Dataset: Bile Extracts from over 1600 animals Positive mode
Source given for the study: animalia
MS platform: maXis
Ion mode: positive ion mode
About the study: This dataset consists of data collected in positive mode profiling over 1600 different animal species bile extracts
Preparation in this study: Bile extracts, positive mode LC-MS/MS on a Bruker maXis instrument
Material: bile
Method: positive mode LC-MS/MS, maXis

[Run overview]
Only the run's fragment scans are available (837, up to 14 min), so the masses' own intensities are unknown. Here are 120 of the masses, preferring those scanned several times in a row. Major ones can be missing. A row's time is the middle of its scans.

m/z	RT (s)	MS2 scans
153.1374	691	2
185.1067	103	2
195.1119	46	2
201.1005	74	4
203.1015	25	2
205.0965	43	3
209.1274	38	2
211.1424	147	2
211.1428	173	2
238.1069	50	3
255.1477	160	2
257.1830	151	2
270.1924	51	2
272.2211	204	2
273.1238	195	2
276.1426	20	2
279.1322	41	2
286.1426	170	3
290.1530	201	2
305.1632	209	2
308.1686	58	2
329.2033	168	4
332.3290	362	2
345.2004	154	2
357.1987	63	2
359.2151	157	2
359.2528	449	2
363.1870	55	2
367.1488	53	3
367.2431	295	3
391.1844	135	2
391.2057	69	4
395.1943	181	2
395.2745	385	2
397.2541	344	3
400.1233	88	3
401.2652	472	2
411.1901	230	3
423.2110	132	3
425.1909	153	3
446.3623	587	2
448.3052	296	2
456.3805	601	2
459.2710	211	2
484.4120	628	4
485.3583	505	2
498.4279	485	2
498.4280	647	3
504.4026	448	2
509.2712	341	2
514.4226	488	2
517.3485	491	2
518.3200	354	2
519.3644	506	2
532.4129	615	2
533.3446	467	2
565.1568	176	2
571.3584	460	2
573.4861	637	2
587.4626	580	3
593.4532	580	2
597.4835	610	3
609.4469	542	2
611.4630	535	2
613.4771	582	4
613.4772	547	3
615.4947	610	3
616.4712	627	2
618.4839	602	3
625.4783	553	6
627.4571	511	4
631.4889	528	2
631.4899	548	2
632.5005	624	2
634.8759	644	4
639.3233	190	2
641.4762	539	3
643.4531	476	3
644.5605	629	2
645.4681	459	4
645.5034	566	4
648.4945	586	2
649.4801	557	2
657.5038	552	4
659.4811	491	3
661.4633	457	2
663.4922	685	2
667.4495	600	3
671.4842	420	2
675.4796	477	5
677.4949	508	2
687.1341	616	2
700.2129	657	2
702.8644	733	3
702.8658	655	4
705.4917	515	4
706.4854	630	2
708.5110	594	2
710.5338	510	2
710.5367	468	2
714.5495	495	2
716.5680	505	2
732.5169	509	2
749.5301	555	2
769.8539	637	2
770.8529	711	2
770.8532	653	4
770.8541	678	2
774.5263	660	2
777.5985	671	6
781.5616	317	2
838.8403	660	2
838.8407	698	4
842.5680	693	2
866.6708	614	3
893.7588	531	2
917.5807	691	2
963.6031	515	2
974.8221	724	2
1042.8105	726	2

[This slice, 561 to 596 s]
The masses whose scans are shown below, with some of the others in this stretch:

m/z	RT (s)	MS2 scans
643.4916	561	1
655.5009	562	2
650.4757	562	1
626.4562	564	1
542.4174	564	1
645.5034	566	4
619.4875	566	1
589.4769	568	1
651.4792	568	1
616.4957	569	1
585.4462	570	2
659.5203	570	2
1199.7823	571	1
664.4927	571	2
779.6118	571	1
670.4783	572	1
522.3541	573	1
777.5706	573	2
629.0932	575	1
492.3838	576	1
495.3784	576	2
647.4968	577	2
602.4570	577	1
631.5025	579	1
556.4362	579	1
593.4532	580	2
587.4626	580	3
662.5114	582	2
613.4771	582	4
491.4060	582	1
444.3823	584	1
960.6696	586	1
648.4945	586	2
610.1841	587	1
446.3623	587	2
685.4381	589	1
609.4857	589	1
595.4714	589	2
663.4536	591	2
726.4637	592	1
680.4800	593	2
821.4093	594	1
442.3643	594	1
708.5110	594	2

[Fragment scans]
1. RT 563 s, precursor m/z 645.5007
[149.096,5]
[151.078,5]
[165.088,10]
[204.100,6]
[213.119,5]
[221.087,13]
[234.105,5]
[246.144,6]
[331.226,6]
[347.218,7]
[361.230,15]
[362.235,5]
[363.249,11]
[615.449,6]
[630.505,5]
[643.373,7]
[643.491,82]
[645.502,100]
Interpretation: Ion formula probably C38H70NaO6+. A better scan would help confirm this.

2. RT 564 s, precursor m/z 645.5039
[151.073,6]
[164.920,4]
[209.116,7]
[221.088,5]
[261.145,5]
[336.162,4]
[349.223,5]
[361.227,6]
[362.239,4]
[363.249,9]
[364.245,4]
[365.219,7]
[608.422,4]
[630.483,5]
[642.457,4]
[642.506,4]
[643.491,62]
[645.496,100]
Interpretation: Ion formula probably C38H70NaO6+. A better scan would help confirm this.

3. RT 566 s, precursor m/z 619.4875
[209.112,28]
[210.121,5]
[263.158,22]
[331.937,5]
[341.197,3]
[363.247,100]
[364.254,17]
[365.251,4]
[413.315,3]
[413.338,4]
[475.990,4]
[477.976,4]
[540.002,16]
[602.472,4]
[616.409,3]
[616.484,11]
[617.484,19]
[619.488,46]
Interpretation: Ion formula probably C38H67O6+. A better scan would help confirm this.

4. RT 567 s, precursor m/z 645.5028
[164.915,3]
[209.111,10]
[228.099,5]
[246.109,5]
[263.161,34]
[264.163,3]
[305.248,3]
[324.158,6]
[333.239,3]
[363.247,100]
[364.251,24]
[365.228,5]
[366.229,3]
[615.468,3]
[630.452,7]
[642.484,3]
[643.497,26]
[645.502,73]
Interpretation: Ion formula probably C38H70NaO6+. A better scan would help confirm this. Confidence 0.73.
Peak assignments: 645.502 = precursor; 209.111 = C10H18NaO3+

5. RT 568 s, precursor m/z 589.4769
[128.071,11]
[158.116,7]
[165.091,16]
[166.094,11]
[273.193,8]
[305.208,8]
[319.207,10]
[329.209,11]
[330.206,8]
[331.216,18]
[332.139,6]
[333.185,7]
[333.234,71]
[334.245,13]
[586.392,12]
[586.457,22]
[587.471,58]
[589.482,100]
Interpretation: Composition C35H66NaO5+; not identified further. A better scan would help confirm this.

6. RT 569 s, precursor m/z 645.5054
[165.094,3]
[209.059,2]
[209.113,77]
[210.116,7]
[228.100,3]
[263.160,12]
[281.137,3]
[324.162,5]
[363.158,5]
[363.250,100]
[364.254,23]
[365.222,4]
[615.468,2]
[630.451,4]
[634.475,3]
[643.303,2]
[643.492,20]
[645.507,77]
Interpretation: Ion formula probably C38H70NaO6+. A better scan would help confirm this. Confidence 0.72.
Peak assignments: 645.507 = precursor; 263.160 = C14H24NaO3+; 209.113 = C10H18NaO3+

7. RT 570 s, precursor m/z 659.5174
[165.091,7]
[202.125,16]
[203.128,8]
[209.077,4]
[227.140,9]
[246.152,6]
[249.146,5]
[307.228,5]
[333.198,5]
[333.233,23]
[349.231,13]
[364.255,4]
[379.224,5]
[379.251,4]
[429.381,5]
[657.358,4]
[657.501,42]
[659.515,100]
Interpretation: Ion formula probably C39H72NaO6+. A better scan would help confirm this.

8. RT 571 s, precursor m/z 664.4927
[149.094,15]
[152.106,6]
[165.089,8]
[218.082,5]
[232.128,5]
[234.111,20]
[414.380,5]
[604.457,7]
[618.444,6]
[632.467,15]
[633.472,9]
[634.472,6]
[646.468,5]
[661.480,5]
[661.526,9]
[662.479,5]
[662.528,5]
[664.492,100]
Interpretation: Ion formula probably C36H72O8P+. What was isolated is the M+1 isotope of that ion.

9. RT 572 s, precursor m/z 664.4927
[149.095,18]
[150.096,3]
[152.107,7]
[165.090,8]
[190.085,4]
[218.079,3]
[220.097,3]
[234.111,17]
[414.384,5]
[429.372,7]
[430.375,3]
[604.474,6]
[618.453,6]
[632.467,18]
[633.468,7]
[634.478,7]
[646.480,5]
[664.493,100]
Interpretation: Ion formula probably C36H72O8P+. What was isolated is the M+1 isotope of that ion.

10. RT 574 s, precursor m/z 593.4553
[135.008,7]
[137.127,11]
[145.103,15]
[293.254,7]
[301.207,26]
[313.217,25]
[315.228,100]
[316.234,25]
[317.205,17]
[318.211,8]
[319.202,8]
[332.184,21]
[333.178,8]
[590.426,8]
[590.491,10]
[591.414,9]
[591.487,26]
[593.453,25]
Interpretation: Ion formula probably C39H61O4+. Another ion of the same compound would help confirm this.

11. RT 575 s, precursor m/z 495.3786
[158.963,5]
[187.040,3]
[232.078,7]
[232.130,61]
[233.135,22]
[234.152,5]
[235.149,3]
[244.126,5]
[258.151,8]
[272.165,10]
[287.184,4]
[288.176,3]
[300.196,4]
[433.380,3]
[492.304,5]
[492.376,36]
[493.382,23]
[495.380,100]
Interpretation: Ion formula probably C31H52NaO3+. Another ion of the same compound would help confirm this. Much of the strong signal is not assigned to this ion.

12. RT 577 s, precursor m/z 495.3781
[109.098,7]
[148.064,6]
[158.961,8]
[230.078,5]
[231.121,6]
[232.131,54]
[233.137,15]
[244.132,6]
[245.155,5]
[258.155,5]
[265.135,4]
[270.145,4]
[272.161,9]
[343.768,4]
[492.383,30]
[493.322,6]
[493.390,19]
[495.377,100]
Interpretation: Ion formula probably C31H52NaO3+. Another ion of the same compound would help confirm this. Much of the strong signal is not assigned to this ion.

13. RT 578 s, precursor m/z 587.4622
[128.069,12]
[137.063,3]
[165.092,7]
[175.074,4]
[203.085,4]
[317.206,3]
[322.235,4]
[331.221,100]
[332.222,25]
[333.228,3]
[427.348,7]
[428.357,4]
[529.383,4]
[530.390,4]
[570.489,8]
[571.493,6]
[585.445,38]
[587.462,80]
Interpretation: Likely formula C35H64O5 ([M+Na]+, ion C35H64NaO5+). Confidence 0.82.
Peak assignments: 587.462 = precursor; 427.348 = C27H48NaO2+; 331.221 = C19H32NaO3+

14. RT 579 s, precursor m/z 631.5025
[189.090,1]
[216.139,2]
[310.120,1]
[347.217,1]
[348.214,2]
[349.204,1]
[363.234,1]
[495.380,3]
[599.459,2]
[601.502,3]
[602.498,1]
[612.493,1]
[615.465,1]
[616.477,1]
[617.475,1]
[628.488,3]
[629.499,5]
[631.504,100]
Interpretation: Ion formula probably C38H72KO4+. Another ion of the same compound would help confirm this.

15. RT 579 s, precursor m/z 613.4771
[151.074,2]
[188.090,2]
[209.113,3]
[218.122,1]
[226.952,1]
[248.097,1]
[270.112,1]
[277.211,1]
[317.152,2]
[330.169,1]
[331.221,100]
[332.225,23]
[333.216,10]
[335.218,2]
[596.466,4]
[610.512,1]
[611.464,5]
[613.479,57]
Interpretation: Ion formula probably C37H66NaO5+. Another ion of the same compound would help confirm this. Confidence 0.72.

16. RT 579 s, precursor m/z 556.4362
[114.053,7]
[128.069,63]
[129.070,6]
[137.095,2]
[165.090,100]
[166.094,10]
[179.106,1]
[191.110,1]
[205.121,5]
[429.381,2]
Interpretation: Ion formula probably C35H58NO4+. Confidence 0.83. Class: Prenol lipids.
Peak assignments: 205.121 = C13H17O2+; 165.090 = C10H13O2+; 128.069 = C6H10NO2+; 114.053 = C5H8NO2+

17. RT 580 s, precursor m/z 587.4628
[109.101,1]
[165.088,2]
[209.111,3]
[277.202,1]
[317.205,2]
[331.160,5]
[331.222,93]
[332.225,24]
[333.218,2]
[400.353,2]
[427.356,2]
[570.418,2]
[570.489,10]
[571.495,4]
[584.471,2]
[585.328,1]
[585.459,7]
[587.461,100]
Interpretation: Ion formula probably C35H64NaO5+. Confidence 0.83.
Peak assignments: 587.461 = precursor; 331.222 = C19H32NaO3+

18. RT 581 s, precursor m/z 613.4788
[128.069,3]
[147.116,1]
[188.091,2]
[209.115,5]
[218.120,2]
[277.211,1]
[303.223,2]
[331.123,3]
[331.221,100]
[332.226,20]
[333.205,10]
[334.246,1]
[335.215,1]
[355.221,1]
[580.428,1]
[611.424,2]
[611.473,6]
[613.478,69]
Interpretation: Ion formula probably C37H66NaO5+. Another ion of the same compound would help confirm this. Confidence 0.72.
Peak assignments: 613.478 = precursor; 333.205 = C20H29O4+; 331.221 = C19H32NaO3+

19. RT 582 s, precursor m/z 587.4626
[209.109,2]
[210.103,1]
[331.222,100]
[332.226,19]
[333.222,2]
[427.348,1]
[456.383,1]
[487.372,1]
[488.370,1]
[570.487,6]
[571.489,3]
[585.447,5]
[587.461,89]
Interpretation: Ion formula probably C35H64NaO5+. Confidence 0.83.
Peak assignments: 587.461 = precursor; 331.222 = C19H32NaO3+

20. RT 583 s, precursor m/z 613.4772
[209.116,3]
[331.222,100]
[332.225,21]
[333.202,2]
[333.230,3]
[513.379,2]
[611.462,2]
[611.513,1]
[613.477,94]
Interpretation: Ion formula probably C37H66NaO5+. Another ion of the same compound would help confirm this. Confidence 0.75.

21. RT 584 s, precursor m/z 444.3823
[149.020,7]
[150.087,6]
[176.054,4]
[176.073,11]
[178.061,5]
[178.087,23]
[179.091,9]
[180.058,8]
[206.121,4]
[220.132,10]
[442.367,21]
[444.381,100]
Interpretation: Ion formula probably C29H50NO2+. A better scan would help confirm this.

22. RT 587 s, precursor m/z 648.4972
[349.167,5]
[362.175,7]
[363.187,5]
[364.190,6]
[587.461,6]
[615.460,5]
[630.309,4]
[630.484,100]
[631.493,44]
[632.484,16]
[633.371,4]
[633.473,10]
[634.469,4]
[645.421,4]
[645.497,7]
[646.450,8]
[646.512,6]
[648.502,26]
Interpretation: Ion formula probably C42H66NO4+. Confidence 0.53.
Peak assignments: 648.502 = precursor; 630.484 = C42H64NO3+; 364.190 = C23H26NO3+

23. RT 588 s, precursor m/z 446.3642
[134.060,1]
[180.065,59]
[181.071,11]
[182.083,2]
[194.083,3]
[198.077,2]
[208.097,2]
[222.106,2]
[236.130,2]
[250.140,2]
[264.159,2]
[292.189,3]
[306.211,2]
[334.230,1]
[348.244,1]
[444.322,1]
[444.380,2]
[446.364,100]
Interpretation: Ion formula probably C28H48NO3+. A better scan would help confirm this. Confidence 0.67.
Peak assignments: 446.364 = precursor; 292.189 = C17H26NO3+; 250.140 = C14H20NO3+; 180.065 = C9H10NO3+

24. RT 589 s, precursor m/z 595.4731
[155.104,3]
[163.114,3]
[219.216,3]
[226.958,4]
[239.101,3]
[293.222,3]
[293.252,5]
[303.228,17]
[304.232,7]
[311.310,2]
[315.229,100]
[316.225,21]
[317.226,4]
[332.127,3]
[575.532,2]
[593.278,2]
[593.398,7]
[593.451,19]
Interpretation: Likely formula C37H64O4 ([M+Na]+, ion C37H64NaO4+). Confidence 0.76. Class: Fatty Acyls.
Possible structures for C37H64O4 [M+Na]+ (probability): CCCCCC=CCC=CCCCCCCCC(=O)OC(C=CCC=CCCCCCC)CCCCCCC(=O)O: 21%; CCCCCC=CCC=CCCCCCCCC(=O)OC(C=CC=CCCCCCCCC(=O)OC)CCCCC (in silico): 4%; octadeca-9,12-dienoyloxymethyl octadeca-9,12-dienoate, CCCCCC=CCC=CCCCCCCCC(=O)OCOC(=O)CCCCCCCC=CCC=CCCCCC: 4%; other: 71%

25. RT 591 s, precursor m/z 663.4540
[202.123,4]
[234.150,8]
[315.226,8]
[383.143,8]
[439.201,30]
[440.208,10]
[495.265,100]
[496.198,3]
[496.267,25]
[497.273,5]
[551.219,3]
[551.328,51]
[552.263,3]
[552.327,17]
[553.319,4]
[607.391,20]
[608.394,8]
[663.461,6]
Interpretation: Neutral formula C42H63O4P ([M+H]+); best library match Tris(2,4-di-tert-butylphenyl)phosphate, SMILES CC(C)(C)c1ccc(OP(=O)(Oc2ccc(C(C)(C)C)cc2C(C)(C)C)Oc2ccc(C(C)(C)C)cc2C(C)(C)C)c(C(C)(C)C)c1. Compound class: Organic acids and derivatives > Organic phosphoric acids and derivatives.
Peak assignments: 607.391 = C38H56O4P+; 551.328 = C34H48O4P+; 495.265 = C30H40O4P+; 439.201 = C26H32O4P+

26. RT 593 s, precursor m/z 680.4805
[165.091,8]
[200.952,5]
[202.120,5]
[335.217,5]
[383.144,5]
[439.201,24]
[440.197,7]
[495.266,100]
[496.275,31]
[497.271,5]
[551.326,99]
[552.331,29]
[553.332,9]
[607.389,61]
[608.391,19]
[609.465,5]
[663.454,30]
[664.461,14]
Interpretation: Elutes with scan 25, and together they fit one molecule, C42H63O4P, as [M+H]+ there and [M+NH4]+ here. Likely Tris(2,4-di-tert-butylphenyl)phosphate, CC(C)(C)c1ccc(OP(=O)(Oc2ccc(C(C)(C)C)cc2C(C)(C)C)Oc2ccc(C(C)(C)C)cc2C(C)(C)C)c(C(C)(C)C)c1 (C42H63O4P, [M+NH4]+). Confidence 0.79. Class: Organic phosphoric acids and derivatives.
Peak assignments: 663.454 = C42H64O4P+; 607.389 = C38H56O4P+; 551.326 = C34H48O4P+; 495.266 = C30H40O4P+; 440.197 = C25H31NO4P+; 439.201 = C26H32O4P+; 202.120 = C13H16NO+
Possible structures for C42H63O4P [M+NH4]+ (probability): Tris(2,4-di-tert-butylphenyl)phosphate, CC(C)(C)c1ccc(OP(=O)(Oc2ccc(C(C)(C)C)cc2C(C)(C)C)Oc2ccc(C(C)(C)C)cc2C(C)(C)C)c(C(C)(C)C)c1: 79%; other: 21%

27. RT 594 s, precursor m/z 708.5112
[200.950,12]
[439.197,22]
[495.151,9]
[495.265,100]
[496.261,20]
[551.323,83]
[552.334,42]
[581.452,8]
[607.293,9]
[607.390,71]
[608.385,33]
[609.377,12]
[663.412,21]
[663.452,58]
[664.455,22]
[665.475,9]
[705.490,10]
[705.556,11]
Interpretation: Losses from the precursor: C2H7N to 663.452. Ranked ion formulas (unconfirmed): C37H75NO9P+, score 0.13.

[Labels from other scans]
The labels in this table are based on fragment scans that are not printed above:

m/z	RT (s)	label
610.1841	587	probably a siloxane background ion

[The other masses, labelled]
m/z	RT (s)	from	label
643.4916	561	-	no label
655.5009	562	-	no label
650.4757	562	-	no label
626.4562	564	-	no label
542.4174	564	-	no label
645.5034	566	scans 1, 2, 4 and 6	tentatively C38H70NaO6+
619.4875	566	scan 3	tentatively C38H67O6+
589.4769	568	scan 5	probably C35H66NaO5+
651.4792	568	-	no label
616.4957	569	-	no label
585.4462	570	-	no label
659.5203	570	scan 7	tentatively C39H72NaO6+
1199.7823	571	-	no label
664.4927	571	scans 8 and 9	perhaps an isotope peak of C36H72O8P+
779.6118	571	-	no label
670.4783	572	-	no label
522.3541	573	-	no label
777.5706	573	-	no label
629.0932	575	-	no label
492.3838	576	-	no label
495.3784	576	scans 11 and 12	tentatively C31H52NaO3+ (the spectrum may be mixed)
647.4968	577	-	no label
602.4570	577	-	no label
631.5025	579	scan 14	tentatively C38H72KO4+
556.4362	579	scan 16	tentatively C35H58NO4+
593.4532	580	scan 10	tentatively C39H61O4+
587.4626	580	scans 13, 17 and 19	probably C35H64O5 [M+Na]+
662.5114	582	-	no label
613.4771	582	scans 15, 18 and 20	tentatively C37H66NaO5+
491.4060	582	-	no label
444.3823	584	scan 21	tentatively C29H50NO2+
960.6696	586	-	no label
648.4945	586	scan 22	tentatively C42H66NO4+
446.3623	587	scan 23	tentatively C28H48NO3+
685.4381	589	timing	probably [M+Na]+ of the molecule that gives 663.4536 (putatively Tris(2,4-di-tert-butylphenyl)phosphate), usually a lab contaminant
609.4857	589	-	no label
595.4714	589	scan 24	probably C37H64O4 [M+Na]+
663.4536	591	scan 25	putatively Tris(2,4-di-tert-butylphenyl)phosphate, C42H63O4P [M+H]+, usually a lab contaminant
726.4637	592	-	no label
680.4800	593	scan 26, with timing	probably [M+NH4]+ of the molecule that gives 663.4536 (putatively Tris(2,4-di-tert-butylphenyl)phosphate), usually a lab contaminant
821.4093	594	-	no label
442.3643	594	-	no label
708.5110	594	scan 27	no label

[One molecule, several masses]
- At 591 s, 3 masses probably come from one molecule, putatively Tris(2,4-di-tert-butylphenyl)phosphate (C42H63O4P), usually a lab contaminant: 663.4536 [M+H]+, 685.4381 [M+Na]+ and 680.4800 [M+NH4]+.